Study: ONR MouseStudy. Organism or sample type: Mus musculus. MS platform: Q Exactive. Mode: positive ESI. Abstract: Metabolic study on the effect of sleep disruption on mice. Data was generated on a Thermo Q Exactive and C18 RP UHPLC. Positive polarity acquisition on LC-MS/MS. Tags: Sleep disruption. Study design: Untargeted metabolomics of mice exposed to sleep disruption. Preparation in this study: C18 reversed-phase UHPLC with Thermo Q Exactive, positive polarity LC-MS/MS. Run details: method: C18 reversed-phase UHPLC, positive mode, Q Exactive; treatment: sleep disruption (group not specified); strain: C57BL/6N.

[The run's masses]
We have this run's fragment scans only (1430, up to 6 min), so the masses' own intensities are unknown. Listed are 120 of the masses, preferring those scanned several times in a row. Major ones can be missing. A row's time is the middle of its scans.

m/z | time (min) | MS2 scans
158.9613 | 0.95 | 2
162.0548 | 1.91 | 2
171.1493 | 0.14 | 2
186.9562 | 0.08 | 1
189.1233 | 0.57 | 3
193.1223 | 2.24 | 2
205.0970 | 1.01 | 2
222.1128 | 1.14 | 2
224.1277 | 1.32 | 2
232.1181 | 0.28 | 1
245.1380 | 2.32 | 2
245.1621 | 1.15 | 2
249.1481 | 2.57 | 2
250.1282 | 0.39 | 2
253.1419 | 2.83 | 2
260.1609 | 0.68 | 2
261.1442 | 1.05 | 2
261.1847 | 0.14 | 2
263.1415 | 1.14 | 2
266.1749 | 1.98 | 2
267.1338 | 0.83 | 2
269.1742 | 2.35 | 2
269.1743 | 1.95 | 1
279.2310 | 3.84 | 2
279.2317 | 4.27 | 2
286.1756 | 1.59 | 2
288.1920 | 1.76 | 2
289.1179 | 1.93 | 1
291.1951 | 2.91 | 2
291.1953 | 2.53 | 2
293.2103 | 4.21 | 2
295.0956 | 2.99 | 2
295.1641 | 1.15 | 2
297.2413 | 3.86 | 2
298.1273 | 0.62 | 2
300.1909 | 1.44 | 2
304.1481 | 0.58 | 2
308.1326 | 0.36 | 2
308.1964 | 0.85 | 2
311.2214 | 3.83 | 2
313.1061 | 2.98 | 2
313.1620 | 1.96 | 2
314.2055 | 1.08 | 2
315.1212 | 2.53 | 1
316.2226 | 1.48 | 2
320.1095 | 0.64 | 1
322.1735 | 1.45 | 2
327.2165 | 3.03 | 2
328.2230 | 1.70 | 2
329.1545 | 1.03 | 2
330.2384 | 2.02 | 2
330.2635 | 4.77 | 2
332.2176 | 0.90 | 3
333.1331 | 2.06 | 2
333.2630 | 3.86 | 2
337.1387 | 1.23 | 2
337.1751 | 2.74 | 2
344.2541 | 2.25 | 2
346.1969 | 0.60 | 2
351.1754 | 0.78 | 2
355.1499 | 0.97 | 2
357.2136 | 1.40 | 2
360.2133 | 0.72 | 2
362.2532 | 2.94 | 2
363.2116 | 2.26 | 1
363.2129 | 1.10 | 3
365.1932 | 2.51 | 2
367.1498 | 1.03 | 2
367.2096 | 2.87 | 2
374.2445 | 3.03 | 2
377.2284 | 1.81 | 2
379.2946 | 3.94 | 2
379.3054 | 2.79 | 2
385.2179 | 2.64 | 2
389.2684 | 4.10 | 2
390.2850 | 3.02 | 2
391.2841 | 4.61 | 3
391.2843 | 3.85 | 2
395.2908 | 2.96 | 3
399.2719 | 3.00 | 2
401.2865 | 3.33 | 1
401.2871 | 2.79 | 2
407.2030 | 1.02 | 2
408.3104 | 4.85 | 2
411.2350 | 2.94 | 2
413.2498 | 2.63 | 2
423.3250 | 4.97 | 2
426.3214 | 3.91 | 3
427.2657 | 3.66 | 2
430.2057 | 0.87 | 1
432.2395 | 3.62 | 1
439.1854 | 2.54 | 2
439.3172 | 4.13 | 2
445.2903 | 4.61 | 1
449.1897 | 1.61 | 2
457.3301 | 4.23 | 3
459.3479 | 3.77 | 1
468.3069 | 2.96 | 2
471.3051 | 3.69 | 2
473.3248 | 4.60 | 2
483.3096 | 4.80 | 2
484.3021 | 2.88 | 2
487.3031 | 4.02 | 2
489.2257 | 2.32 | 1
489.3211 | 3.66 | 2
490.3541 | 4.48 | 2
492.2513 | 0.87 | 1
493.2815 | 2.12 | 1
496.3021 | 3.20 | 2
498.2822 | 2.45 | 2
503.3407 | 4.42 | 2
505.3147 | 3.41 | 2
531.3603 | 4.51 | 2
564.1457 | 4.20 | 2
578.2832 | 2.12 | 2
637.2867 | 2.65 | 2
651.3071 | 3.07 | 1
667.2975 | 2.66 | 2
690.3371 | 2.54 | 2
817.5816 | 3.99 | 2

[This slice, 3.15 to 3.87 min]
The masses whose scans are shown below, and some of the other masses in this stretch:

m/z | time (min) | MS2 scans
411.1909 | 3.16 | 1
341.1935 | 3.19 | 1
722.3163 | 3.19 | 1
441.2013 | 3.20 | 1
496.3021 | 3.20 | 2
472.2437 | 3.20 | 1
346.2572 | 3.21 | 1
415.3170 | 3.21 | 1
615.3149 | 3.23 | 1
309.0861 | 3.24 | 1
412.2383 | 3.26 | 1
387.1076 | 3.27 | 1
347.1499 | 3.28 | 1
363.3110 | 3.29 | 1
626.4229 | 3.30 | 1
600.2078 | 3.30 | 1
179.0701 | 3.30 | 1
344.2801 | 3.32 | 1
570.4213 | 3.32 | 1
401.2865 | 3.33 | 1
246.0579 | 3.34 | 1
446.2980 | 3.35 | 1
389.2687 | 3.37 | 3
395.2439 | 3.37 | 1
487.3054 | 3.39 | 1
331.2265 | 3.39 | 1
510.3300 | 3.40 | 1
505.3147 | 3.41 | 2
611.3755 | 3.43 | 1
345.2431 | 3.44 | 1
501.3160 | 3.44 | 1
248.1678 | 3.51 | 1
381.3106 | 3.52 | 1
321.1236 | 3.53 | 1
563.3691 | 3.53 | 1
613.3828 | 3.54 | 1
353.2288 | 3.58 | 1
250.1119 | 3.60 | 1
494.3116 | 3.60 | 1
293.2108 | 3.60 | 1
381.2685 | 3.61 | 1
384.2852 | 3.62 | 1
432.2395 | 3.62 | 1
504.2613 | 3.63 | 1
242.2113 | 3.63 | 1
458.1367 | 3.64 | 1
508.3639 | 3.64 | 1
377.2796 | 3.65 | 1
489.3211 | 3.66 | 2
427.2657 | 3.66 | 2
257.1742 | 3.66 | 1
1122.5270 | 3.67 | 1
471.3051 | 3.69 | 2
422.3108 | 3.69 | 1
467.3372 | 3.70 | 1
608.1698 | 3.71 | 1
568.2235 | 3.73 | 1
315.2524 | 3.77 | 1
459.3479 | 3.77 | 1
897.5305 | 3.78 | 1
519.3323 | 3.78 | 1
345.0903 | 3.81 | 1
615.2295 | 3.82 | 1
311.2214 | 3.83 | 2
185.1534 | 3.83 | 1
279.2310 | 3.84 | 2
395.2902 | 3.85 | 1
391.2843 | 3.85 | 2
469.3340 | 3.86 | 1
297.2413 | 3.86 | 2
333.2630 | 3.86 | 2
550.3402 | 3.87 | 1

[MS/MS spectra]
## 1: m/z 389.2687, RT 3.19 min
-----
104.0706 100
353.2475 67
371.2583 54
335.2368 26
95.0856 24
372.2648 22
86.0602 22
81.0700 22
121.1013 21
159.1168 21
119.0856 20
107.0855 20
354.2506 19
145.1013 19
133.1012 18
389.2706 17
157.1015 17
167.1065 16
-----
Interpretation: Best ion formula, uncertain: C24H37O4+.
Fragment ions: m/z 389.2706 precursor; m/z 372.2648 C24H36O3+•; m/z 371.2583 C24H35O3+; m/z 353.2475 C24H33O2+; m/z 335.2368 C24H31O+; m/z 167.1065 C10H15O2+; m/z 159.1168 C12H15+; m/z 157.1015 C12H13+; m/z 145.1013 C11H13+; m/z 133.1012 C10H13+; m/z 119.0856 C9H11+; m/z 107.0855 C8H11+; m/z 95.0856 C7H11+; m/z 81.0700 C6H9+

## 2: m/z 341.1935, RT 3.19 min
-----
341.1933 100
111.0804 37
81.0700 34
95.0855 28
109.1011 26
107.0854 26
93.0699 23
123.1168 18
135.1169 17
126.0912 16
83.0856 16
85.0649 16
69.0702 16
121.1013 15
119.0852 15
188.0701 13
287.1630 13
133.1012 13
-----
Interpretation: Losses from the precursor: 3 H2O to 287.1630. Small ions: 135.1169 C10H15+, 133.1012 C10H13+, 123.1168 C9H15+, 119.0852 C9H11+, 109.1011 C8H13+, 107.0854 C8H11+, 95.0855 C7H11+, 93.0699 C7H9+, 85.0649 C5H9O+, 83.0856 C6H11+, 81.0700 C6H9+, 69.0702 C5H9+. No formula scored well. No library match.

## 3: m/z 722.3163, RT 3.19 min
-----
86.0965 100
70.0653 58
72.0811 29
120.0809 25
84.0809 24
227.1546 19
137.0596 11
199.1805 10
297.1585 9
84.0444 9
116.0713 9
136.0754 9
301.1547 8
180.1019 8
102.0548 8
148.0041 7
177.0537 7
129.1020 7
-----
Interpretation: Small ions: 120.0809 C8H10N+, 116.0713 C5H10NO2+, 102.0548 C4H8NO2+, 86.0965 C5H12N+, 84.0809 C5H10N+, 84.0444 C4H6NO+, 72.0811 C4H10N+, 70.0653 C4H8N+. No formula scored well. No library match.

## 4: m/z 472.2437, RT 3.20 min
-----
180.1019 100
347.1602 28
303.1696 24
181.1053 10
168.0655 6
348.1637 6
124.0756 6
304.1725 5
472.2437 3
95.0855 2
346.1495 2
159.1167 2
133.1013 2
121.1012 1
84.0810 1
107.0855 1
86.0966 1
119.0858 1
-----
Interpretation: Best ion formula, uncertain: C25H34N3O6+. This ion alone may not settle the call.
Fragment ions: m/z 472.2437 precursor; m/z 347.1602 C18H23N2O5+; m/z 303.1696 C17H23N2O3+; m/z 180.1019 C10H14NO2+; m/z 168.0655 C8H10NO3+; m/z 124.0756 C7H10NO+

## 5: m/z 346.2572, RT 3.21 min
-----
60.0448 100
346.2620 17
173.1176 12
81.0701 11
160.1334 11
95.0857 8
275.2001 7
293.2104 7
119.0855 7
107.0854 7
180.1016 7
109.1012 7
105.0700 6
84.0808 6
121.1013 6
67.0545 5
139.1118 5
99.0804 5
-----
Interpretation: Best ion formula, uncertain: C18H36NO5+. A better scan would help confirm this.
Fragment ions: m/z 346.2620 precursor; m/z 293.2104 C18H29O3+; m/z 275.2001 C18H27O2+; m/z 180.1016 C10H14NO2+; m/z 173.1176 C9H17O3+; m/z 160.1334 C8H18NO2+; m/z 139.1118 C9H15O+; m/z 119.0855 C9H11+; m/z 109.1012 C8H13+; m/z 107.0854 C8H11+; m/z 105.0700 C8H9+; m/z 99.0804 C6H11O+; m/z 95.0857 C7H11+; m/z 84.0808 C5H10N+; m/z 81.0701 C6H9+; m/z 67.0545 C5H7+; m/z 60.0448 C2H6NO+

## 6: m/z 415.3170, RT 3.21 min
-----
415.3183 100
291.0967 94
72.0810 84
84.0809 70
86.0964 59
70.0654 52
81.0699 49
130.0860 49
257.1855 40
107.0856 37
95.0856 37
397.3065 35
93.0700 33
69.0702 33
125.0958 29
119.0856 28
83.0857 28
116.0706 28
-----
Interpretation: C22H43N2O5+; most likely C22H42N2O5 as [M+H]+. No structure assigned.
Fragment ions: m/z 415.3183 precursor; m/z 397.3065 C22H41N2O4+; m/z 257.1855 C13H25N2O3+; m/z 130.0860 C6H12NO2+; m/z 125.0958 C8H13O+; m/z 119.0856 C9H11+; m/z 116.0706 C5H10NO2+; m/z 107.0856 C8H11+; m/z 95.0856 C7H11+; m/z 93.0700 C7H9+; m/z 86.0964 C5H12N+; m/z 84.0809 C5H10N+; m/z 83.0857 C6H11+; m/z 81.0699 C6H9+; m/z 72.0810 C4H10N+; m/z 70.0654 C4H8N+; m/z 69.0702 C5H9+

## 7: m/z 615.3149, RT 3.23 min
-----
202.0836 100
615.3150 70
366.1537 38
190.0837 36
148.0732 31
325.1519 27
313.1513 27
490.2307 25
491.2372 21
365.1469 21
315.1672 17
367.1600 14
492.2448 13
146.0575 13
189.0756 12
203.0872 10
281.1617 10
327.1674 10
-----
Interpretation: Tentatively Urobilinogen, CCC1=C(C)C(Cc2[nH]c(Cc3[nH]c(CC4NC(=O)C(C)=C4CC)c(C)c3CCC(=O)O)c(CCC(=O)O)c2C)NC1=O (C33H44N4O6, [M+Na]+). Class: Tetrapyrroles and derivatives.
Fragment ions: m/z 615.3150 precursor; m/z 492.2448 C26H35N3NaO5+; m/z 491.2372 C26H34N3NaO5+•; m/z 490.2307 C26H33N3NaO5+; m/z 202.0836 C10H13NNaO2+; m/z 190.0837 C9H13NNaO2+; m/z 148.0732 C7H11NNaO+; m/z 146.0575 C7H9NNaO+
Structure candidates for C33H44N4O6 [M+Na]+, most likely first: 0.64 Urobilinogen, CCC1=C(C)C(Cc2[nH]c(Cc3[nH]c(CC4NC(=O)C(C)=C4CC)c(C)c3CCC(=O)O)c(CCC(=O)O)c2C)NC1=O; 0.04 CCC1=C(C)C(Cc2[nH]c(Cc3[nH]c(CC4NC(=O)C(CC)=C4C)c(C)c3CCC(=O)O)c(CCC(=O)O)c2C)NC1=O; 0.32 not listed

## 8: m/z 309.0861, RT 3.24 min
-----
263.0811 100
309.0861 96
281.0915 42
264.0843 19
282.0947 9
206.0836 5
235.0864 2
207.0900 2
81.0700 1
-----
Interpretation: [M+H]+ of C17H12N2O4, probably Flazin, O=C(O)c1cc2c([nH]c3ccccc32)c(-c2ccc(CO)o2)n1.
Fragment ions: m/z 309.0861 precursor; m/z 281.0915 C16H13N2O3+; m/z 263.0811 C16H11N2O2+
Structure candidates for C17H12N2O4 [M+H]+, most likely first: 0.75 Flazin, O=C(O)c1cc2c([nH]c3ccccc32)c(-c2ccc(CO)o2)n1; 0.25 not listed

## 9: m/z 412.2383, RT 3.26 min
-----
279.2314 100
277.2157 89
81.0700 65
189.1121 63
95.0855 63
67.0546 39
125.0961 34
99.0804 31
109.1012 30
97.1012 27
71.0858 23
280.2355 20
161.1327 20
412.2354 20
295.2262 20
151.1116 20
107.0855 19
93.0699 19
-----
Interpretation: C18H38NO7S+; most likely C18H34O7S as [M+NH4]+. No structure assigned.
Fragment ions: m/z 412.2354 precursor; m/z 189.1121 C9H17O4+; m/z 161.1327 C12H17+; m/z 151.1116 C10H15O+; m/z 125.0961 C8H13O+; m/z 109.1012 C8H13+; m/z 107.0855 C8H11+; m/z 99.0804 C6H11O+; m/z 97.1012 C7H13+; m/z 95.0855 C7H11+; m/z 93.0699 C7H9+; m/z 81.0700 C6H9+; m/z 71.0858 C5H11+; m/z 67.0546 C5H7+

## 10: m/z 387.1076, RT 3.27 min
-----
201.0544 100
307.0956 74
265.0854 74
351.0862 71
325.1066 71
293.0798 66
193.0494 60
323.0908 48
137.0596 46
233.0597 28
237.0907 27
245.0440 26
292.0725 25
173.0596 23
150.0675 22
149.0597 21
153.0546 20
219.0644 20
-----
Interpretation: Ion formula C20H19O8+; adduct and structure open.
Fragment ions: m/z 351.0862 C20H15O6+; m/z 325.1066 C19H17O5+; m/z 323.0908 C19H15O5+; m/z 307.0956 C19H15O4+; m/z 293.0798 C18H13O4+; m/z 292.0725 C18H12O4+•; m/z 265.0854 C17H13O3+; m/z 245.0440 C13H9O5+; m/z 237.0907 C16H13O2+; m/z 233.0597 C16H9O2+; m/z 219.0644 C12H11O4+; m/z 201.0544 C12H9O3+; m/z 193.0494 C10H9O4+; m/z 173.0596 C11H9O2+; m/z 153.0546 C8H9O3+; m/z 150.0675 C9H10O2+•; m/z 149.0597 C9H9O2+; m/z 137.0596 C8H9O2+

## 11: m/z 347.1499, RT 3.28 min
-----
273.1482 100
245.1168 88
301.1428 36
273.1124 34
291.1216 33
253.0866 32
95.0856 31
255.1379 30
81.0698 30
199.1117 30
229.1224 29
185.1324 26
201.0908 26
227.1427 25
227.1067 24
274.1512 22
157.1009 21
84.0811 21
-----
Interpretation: Small ions: 157.1009 C12H13+, 95.0856 C7H11+, 84.0811 C5H10N+, 81.0698 C6H9+. No formula scored well. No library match.

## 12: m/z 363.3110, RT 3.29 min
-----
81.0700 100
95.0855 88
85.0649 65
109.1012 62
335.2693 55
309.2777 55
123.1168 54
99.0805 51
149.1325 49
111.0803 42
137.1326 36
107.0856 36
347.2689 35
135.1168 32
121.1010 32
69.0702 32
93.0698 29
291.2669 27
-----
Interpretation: Small ions: 149.1325 C11H17+, 137.1326 C10H17+, 135.1168 C10H15+, 123.1168 C9H15+, 109.1012 C8H13+, 107.0856 C8H11+, 95.0855 C7H11+, 93.0698 C7H9+, 85.0649 C5H9O+, 81.0700 C6H9+, 69.0702 C5H9+. No formula scored well. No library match.

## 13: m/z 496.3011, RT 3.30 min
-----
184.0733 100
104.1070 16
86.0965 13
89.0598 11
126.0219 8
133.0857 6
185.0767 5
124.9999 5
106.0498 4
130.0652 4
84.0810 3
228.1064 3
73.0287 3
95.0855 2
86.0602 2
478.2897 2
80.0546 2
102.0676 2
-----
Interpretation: C23H47NO8P+; most likely C23H46NO8P as [M+H]+. No structure assigned.
Fragment ions: m/z 184.0733 C5H15NO4P+; m/z 133.0857 C6H13O3+; m/z 124.9999 C2H6O4P+; m/z 104.1070 C5H14NO+; m/z 89.0598 C4H9O2+; m/z 86.0965 C5H12N+

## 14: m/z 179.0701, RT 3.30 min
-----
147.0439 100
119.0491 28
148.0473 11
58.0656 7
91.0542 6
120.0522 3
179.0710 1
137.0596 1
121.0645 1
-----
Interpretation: Tentatively Methyl 4-hydroxycinnamate, COC(=O)C=Cc1ccc(O)cc1 (C10H10O3, [M+H]+).
Fragment ions: m/z 179.0710 precursor; m/z 147.0439 C9H7O2+; m/z 119.0491 C8H7O+; m/z 91.0542 C7H7+
Structure candidates for C10H10O3 [M+H]+, most likely first: 0.53 Methyl 4-hydroxycinnamate, COC(=O)C=Cc1ccc(O)cc1; 0.04 methyl (2E)-3-(3-hydroxyphenyl)acrylate, COC(=O)C=Cc1cccc(O)c1; 0.43 not listed

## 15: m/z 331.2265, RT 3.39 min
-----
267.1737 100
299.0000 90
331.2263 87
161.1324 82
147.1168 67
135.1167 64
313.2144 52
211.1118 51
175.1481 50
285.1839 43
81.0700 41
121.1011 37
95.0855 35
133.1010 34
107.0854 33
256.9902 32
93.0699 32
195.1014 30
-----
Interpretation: Ion formula C21H31O3+; adduct and structure open.
Fragment ions: m/z 331.2263 precursor; m/z 313.2144 C21H29O2+; m/z 285.1839 C19H25O2+; m/z 267.1737 C19H23O+; m/z 195.1014 C11H15O3+; m/z 175.1481 C13H19+; m/z 161.1324 C12H17+; m/z 147.1168 C11H15+; m/z 135.1167 C10H15+; m/z 133.1010 C10H13+; m/z 107.0854 C8H11+; m/z 95.0855 C7H11+; m/z 93.0699 C7H9+; m/z 81.0700 C6H9+

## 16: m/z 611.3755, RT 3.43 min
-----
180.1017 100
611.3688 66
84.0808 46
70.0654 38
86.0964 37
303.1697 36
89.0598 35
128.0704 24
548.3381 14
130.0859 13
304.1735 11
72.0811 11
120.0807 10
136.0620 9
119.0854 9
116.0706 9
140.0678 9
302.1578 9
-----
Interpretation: Small ions: 120.0807 C8H10N+, 119.0854 C9H11+, 116.0706 C5H10NO2+, 89.0598 C4H9O2+, 86.0964 C5H12N+, 84.0808 C5H10N+, 72.0811 C4H10N+, 70.0654 C4H8N+. No formula scored well. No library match.

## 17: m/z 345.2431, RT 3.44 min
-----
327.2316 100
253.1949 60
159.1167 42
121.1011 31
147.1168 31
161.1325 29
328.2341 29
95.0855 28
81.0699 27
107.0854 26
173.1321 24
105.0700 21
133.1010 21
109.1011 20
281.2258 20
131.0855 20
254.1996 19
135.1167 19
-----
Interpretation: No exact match. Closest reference: Deoxycholic acid, CC(CCC(=O)O)C1CCC2C3CCC4CC(O)CCC4(C)C3CC(O)C12C ([M+H-H2O]+ 375.2894), shifted by -30.0470 (-C2H6). 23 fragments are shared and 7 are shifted. Ion formula C22H33O3+. The scaffold is a hypothesis.
Fragment ions: m/z 327.2316 C22H31O2+; m/z 281.2258 C21H29+; m/z 173.1321 C13H17+; m/z 161.1325 C12H17+; m/z 159.1167 C12H15+; m/z 147.1168 C11H15+; m/z 135.1167 C10H15+; m/z 133.1010 C10H13+; m/z 131.0855 C10H11+; m/z 109.1011 C8H13+; m/z 107.0854 C8H11+; m/z 105.0700 C8H9+; m/z 95.0855 C7H11+; m/z 81.0699 C6H9+

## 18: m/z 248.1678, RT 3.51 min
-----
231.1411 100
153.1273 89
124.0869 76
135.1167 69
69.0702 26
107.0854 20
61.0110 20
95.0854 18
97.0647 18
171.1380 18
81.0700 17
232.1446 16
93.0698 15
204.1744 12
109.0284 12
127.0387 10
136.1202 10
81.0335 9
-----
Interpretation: Ion formula C12H26NO2S+; adduct and structure open.
Fragment ions: m/z 231.1411 C12H23O2S+; m/z 171.1380 C10H19O2+; m/z 153.1273 C10H17O+; m/z 135.1167 C10H15+; m/z 107.0854 C8H11+; m/z 97.0647 C6H9O+; m/z 95.0854 C7H11+; m/z 93.0698 C7H9+; m/z 81.0700 C6H9+; m/z 81.0335 C5H5O+; m/z 69.0702 C5H9+; m/z 61.0110 C2H5S+

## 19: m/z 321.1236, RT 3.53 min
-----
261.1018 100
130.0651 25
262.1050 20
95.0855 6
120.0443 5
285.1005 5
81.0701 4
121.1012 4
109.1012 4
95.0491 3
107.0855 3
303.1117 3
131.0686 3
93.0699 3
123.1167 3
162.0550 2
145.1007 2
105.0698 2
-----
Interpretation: C19H17N2O3+; most likely C19H16N2O3 as [M+H]+. No structure assigned.
Fragment ions: m/z 261.1018 C17H13N2O+; m/z 130.0651 C9H8N+; m/z 120.0443 C7H6NO+; m/z 95.0855 C7H11+; m/z 81.0701 C6H9+
Structure candidates for C19H16N2O3 [M+H]+, most likely first: 0.34 CC(=O)CC1(O)c2cc(C)ccc2-n2c1nc1ccccc1c2=O; 0.03 CC(=O)OC1(Cc2c[nH]c3ccccc23)Nc2ccccc2C1=O (in silico); 0.63 not listed

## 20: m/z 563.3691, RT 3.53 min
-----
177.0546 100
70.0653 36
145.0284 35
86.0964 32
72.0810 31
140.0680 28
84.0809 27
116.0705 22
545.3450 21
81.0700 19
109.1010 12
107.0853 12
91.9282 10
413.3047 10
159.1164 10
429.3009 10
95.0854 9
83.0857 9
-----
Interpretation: Small ions: 159.1164 C12H15+, 116.0705 C5H10NO2+, 109.1010 C8H13+, 107.0853 C8H11+, 95.0854 C7H11+, 86.0964 C5H12N+, 84.0809 C5H10N+, 83.0857 C6H11+, 81.0700 C6H9+, 72.0810 C4H10N+, 70.0653 C4H8N+. Ranked ion formulas (unconfirmed): C31H51N2O7+ 0.40. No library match.

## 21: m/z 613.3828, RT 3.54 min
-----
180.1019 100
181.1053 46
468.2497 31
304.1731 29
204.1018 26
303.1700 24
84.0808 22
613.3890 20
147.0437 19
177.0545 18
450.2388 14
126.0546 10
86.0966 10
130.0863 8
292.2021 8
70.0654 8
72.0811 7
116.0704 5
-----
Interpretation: Small ions: 86.0966 C5H12N+, 84.0808 C5H10N+, 72.0811 C4H10N+, 70.0654 C4H8N+. No formula scored well. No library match.

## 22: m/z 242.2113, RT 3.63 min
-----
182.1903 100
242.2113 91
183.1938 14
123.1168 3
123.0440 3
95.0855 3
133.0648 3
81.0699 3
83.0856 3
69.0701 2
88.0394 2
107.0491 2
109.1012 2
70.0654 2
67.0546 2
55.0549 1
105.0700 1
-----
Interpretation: C14H28NO2+; most likely C14H27NO2 as [M+H]+. No structure assigned.
Fragment ions: m/z 242.2113 precursor; m/z 182.1903 C12H24N+

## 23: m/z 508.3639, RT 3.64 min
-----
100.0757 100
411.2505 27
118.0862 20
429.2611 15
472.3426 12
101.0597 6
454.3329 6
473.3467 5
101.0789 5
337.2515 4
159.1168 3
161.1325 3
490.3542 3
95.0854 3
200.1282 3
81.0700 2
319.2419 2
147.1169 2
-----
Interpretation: Tentatively Val-CA, CC(C)C(NC(=O)CCC(C)C1CCC2C3C(O)CC4CC(O)CCC4(C)C3CC(O)C12C)C(=O)O or a related isomer (C29H49NO6, [M+H]+).
Fragment ions: m/z 472.3426 C29H46NO4+; m/z 454.3329 C29H44NO3+; m/z 118.0862 C5H12NO2+; m/z 101.0597 C5H9O2+; m/z 100.0757 C5H10NO+

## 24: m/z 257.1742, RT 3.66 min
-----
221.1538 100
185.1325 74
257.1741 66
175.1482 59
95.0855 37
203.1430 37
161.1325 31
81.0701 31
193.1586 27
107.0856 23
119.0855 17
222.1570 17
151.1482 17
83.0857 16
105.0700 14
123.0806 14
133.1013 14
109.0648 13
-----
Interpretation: Ion formula C14H25O4+; adduct and structure open.
Fragment ions: m/z 257.1741 precursor; m/z 221.1538 C14H21O2+; m/z 203.1430 C14H19O+; m/z 193.1586 C13H21O+; m/z 185.1325 C14H17+; m/z 175.1482 C13H19+; m/z 161.1325 C12H17+; m/z 151.1482 C11H19+; m/z 133.1013 C10H13+; m/z 123.0806 C8H11O+; m/z 119.0855 C9H11+; m/z 109.0648 C7H9O+; m/z 107.0856 C8H11+; m/z 105.0700 C8H9+; m/z 95.0855 C7H11+; m/z 83.0857 C6H11+; m/z 81.0701 C6H9+

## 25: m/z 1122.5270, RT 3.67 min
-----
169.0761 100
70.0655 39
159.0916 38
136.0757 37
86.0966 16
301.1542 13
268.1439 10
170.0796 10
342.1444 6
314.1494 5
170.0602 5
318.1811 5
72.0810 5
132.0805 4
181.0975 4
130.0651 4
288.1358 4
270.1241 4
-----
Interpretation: Small ions: 159.0916 C10H11N2+, 86.0966 C5H12N+, 70.0655 C4H8N+. No formula scored well. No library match.

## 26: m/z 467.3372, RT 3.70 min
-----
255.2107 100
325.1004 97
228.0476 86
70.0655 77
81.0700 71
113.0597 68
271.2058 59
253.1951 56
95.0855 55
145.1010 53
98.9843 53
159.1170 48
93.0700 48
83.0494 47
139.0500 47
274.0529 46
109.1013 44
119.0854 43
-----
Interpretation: Small ions: 159.1170 C12H15+, 145.1010 C11H13+, 139.0500 C6H7N2O2+, 119.0854 C9H11+, 109.1013 C8H13+, 95.0855 C7H11+, 93.0700 C7H9+, 83.0494 C5H7O+, 81.0700 C6H9+, 70.0655 C4H8N+. No formula scored well. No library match.

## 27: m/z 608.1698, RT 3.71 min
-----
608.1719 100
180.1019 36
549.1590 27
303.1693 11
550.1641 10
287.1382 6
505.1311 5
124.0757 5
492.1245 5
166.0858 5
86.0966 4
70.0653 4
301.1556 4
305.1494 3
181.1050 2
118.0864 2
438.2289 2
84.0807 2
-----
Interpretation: Small ions: 118.0864 C5H12NO2+, 86.0966 C5H12N+, 84.0807 C5H10N+, 70.0653 C4H8N+. No formula scored well. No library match.

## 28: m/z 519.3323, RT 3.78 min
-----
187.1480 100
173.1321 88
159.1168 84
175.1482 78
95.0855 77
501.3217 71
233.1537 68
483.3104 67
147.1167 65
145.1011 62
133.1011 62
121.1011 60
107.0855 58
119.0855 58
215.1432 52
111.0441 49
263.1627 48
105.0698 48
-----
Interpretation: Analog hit: 9-acetyl-17-hydroxy-10,14-dimethyl-20-oxahexacyclo[11.9.0.0<2,10>.0<4,9>.0<14, 19>.0<19,21>]docosane | CC(=O)C12CCCCC1CC1C3CC4OC45CC(O)CCC5(C)C3CCC12C | [M+H]+ | delta +132.0423 | +C5H8O4. 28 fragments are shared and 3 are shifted. Ion C30H47O7+, neutral C30H46O7. Treat the relationship as a lead only.
Fragment ions: m/z 501.3217 C30H45O6+; m/z 483.3104 C30H43O5+; m/z 187.1480 C14H19+; m/z 175.1482 C13H19+; m/z 173.1321 C13H17+; m/z 159.1168 C12H15+; m/z 147.1167 C11H15+; m/z 145.1011 C11H13+; m/z 133.1011 C10H13+; m/z 119.0855 C9H11+; m/z 107.0855 C8H11+; m/z 105.0698 C8H9+; m/z 95.0855 C7H11+

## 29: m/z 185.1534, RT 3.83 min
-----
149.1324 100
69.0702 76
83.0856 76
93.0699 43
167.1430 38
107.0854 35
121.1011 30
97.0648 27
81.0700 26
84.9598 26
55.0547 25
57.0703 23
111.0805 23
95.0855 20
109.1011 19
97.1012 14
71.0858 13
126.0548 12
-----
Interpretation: Ion formula C11H21O2+; adduct and structure open.
Fragment ions: m/z 167.1430 C11H19O+; m/z 149.1324 C11H17+; m/z 111.0805 C7H11O+; m/z 109.1011 C8H13+; m/z 107.0854 C8H11+; m/z 97.1012 C7H13+; m/z 97.0648 C6H9O+; m/z 95.0855 C7H11+; m/z 93.0699 C7H9+; m/z 83.0856 C6H11+; m/z 81.0700 C6H9+; m/z 71.0858 C5H11+; m/z 69.0702 C5H9+; m/z 57.0703 C4H9+; m/z 55.0547 C4H7+

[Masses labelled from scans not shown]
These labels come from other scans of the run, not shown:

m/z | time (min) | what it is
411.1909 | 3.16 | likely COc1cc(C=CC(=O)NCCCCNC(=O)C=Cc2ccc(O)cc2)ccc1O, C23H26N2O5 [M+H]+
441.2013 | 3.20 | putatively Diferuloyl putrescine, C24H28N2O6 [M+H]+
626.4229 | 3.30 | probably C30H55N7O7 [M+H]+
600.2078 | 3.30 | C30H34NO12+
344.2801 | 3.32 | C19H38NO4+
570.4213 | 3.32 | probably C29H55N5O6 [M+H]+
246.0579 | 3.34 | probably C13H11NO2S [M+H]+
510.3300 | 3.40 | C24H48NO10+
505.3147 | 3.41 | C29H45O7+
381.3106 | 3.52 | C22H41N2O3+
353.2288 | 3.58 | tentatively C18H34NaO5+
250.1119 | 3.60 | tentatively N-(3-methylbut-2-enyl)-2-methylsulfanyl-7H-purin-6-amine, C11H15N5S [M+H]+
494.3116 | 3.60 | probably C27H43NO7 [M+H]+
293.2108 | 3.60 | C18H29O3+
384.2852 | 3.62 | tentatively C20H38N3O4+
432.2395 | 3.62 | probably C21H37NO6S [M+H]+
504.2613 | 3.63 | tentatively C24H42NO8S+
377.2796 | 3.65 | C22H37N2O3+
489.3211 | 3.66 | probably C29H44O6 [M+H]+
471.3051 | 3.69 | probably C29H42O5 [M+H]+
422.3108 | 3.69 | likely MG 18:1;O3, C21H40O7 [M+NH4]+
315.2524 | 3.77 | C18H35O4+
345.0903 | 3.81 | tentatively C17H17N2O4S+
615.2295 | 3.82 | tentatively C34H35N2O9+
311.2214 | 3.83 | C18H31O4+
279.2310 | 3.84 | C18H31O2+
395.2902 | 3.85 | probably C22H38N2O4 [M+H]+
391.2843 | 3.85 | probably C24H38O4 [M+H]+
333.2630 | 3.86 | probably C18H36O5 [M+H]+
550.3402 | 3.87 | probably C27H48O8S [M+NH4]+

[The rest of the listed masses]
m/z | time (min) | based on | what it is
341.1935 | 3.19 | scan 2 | unassigned
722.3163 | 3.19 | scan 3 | unassigned
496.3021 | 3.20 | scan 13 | probably C23H46NO8P [M+H]+
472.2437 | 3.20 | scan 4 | tentatively C25H34N3O6+
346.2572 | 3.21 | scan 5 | tentatively C18H36NO5+
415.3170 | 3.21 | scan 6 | probably C22H42N2O5 [M+H]+
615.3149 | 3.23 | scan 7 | tentatively Urobilinogen, C33H44N4O6 [M+Na]+
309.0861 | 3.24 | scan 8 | likely Flazin, C17H12N2O4 [M+H]+
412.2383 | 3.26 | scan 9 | probably C18H34O7S [M+NH4]+
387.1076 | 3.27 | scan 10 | C20H19O8+
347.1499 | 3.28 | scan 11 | unassigned
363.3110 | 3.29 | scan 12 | unassigned
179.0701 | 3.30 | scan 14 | tentatively Methyl 4-hydroxycinnamate, C10H10O3 [M+H]+
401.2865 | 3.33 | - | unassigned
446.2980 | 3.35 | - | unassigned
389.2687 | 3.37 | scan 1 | tentatively C24H37O4+
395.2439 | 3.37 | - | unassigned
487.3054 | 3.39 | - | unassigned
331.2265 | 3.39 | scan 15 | C21H31O3+
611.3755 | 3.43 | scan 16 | unassigned
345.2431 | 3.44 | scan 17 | C22H33O3+
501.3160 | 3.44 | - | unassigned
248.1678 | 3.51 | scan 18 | C12H26NO2S+
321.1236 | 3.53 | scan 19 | probably C19H16N2O3 [M+H]+
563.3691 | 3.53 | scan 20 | unassigned
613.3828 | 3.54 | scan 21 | unassigned
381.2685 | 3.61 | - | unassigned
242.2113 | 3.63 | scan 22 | probably C14H27NO2 [M+H]+
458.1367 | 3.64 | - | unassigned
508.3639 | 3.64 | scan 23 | tentatively Val-CA or an isomer, C29H49NO6 [M+H]+
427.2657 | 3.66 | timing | probably [M+Na]+ of the molecule that gives 422.3108 (likely MG 18:1;O3)
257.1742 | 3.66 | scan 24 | C14H25O4+
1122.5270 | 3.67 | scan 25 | unassigned
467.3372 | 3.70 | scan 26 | unassigned
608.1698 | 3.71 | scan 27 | unassigned
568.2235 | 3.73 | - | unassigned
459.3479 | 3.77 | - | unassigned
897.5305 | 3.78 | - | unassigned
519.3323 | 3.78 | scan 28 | probably C30H46O7 [M+H]+
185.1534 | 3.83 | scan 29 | C11H21O2+
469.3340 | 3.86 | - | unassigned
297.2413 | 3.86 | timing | probably [M+H-2H2O]+ of the molecule that gives 333.2630 (C18H36O5)

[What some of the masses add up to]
- At 3.69 min, 2 masses probably come from one molecule, likely MG 18:1;O3 (C21H40O7): 422.3108 [M+NH4]+ and 427.2657 [M+Na]+.
- At 3.86 min, 2 masses probably come from one molecule, C18H36O5: 333.2630 [M+H]+ and 297.2413 [M+H-2H2O]+.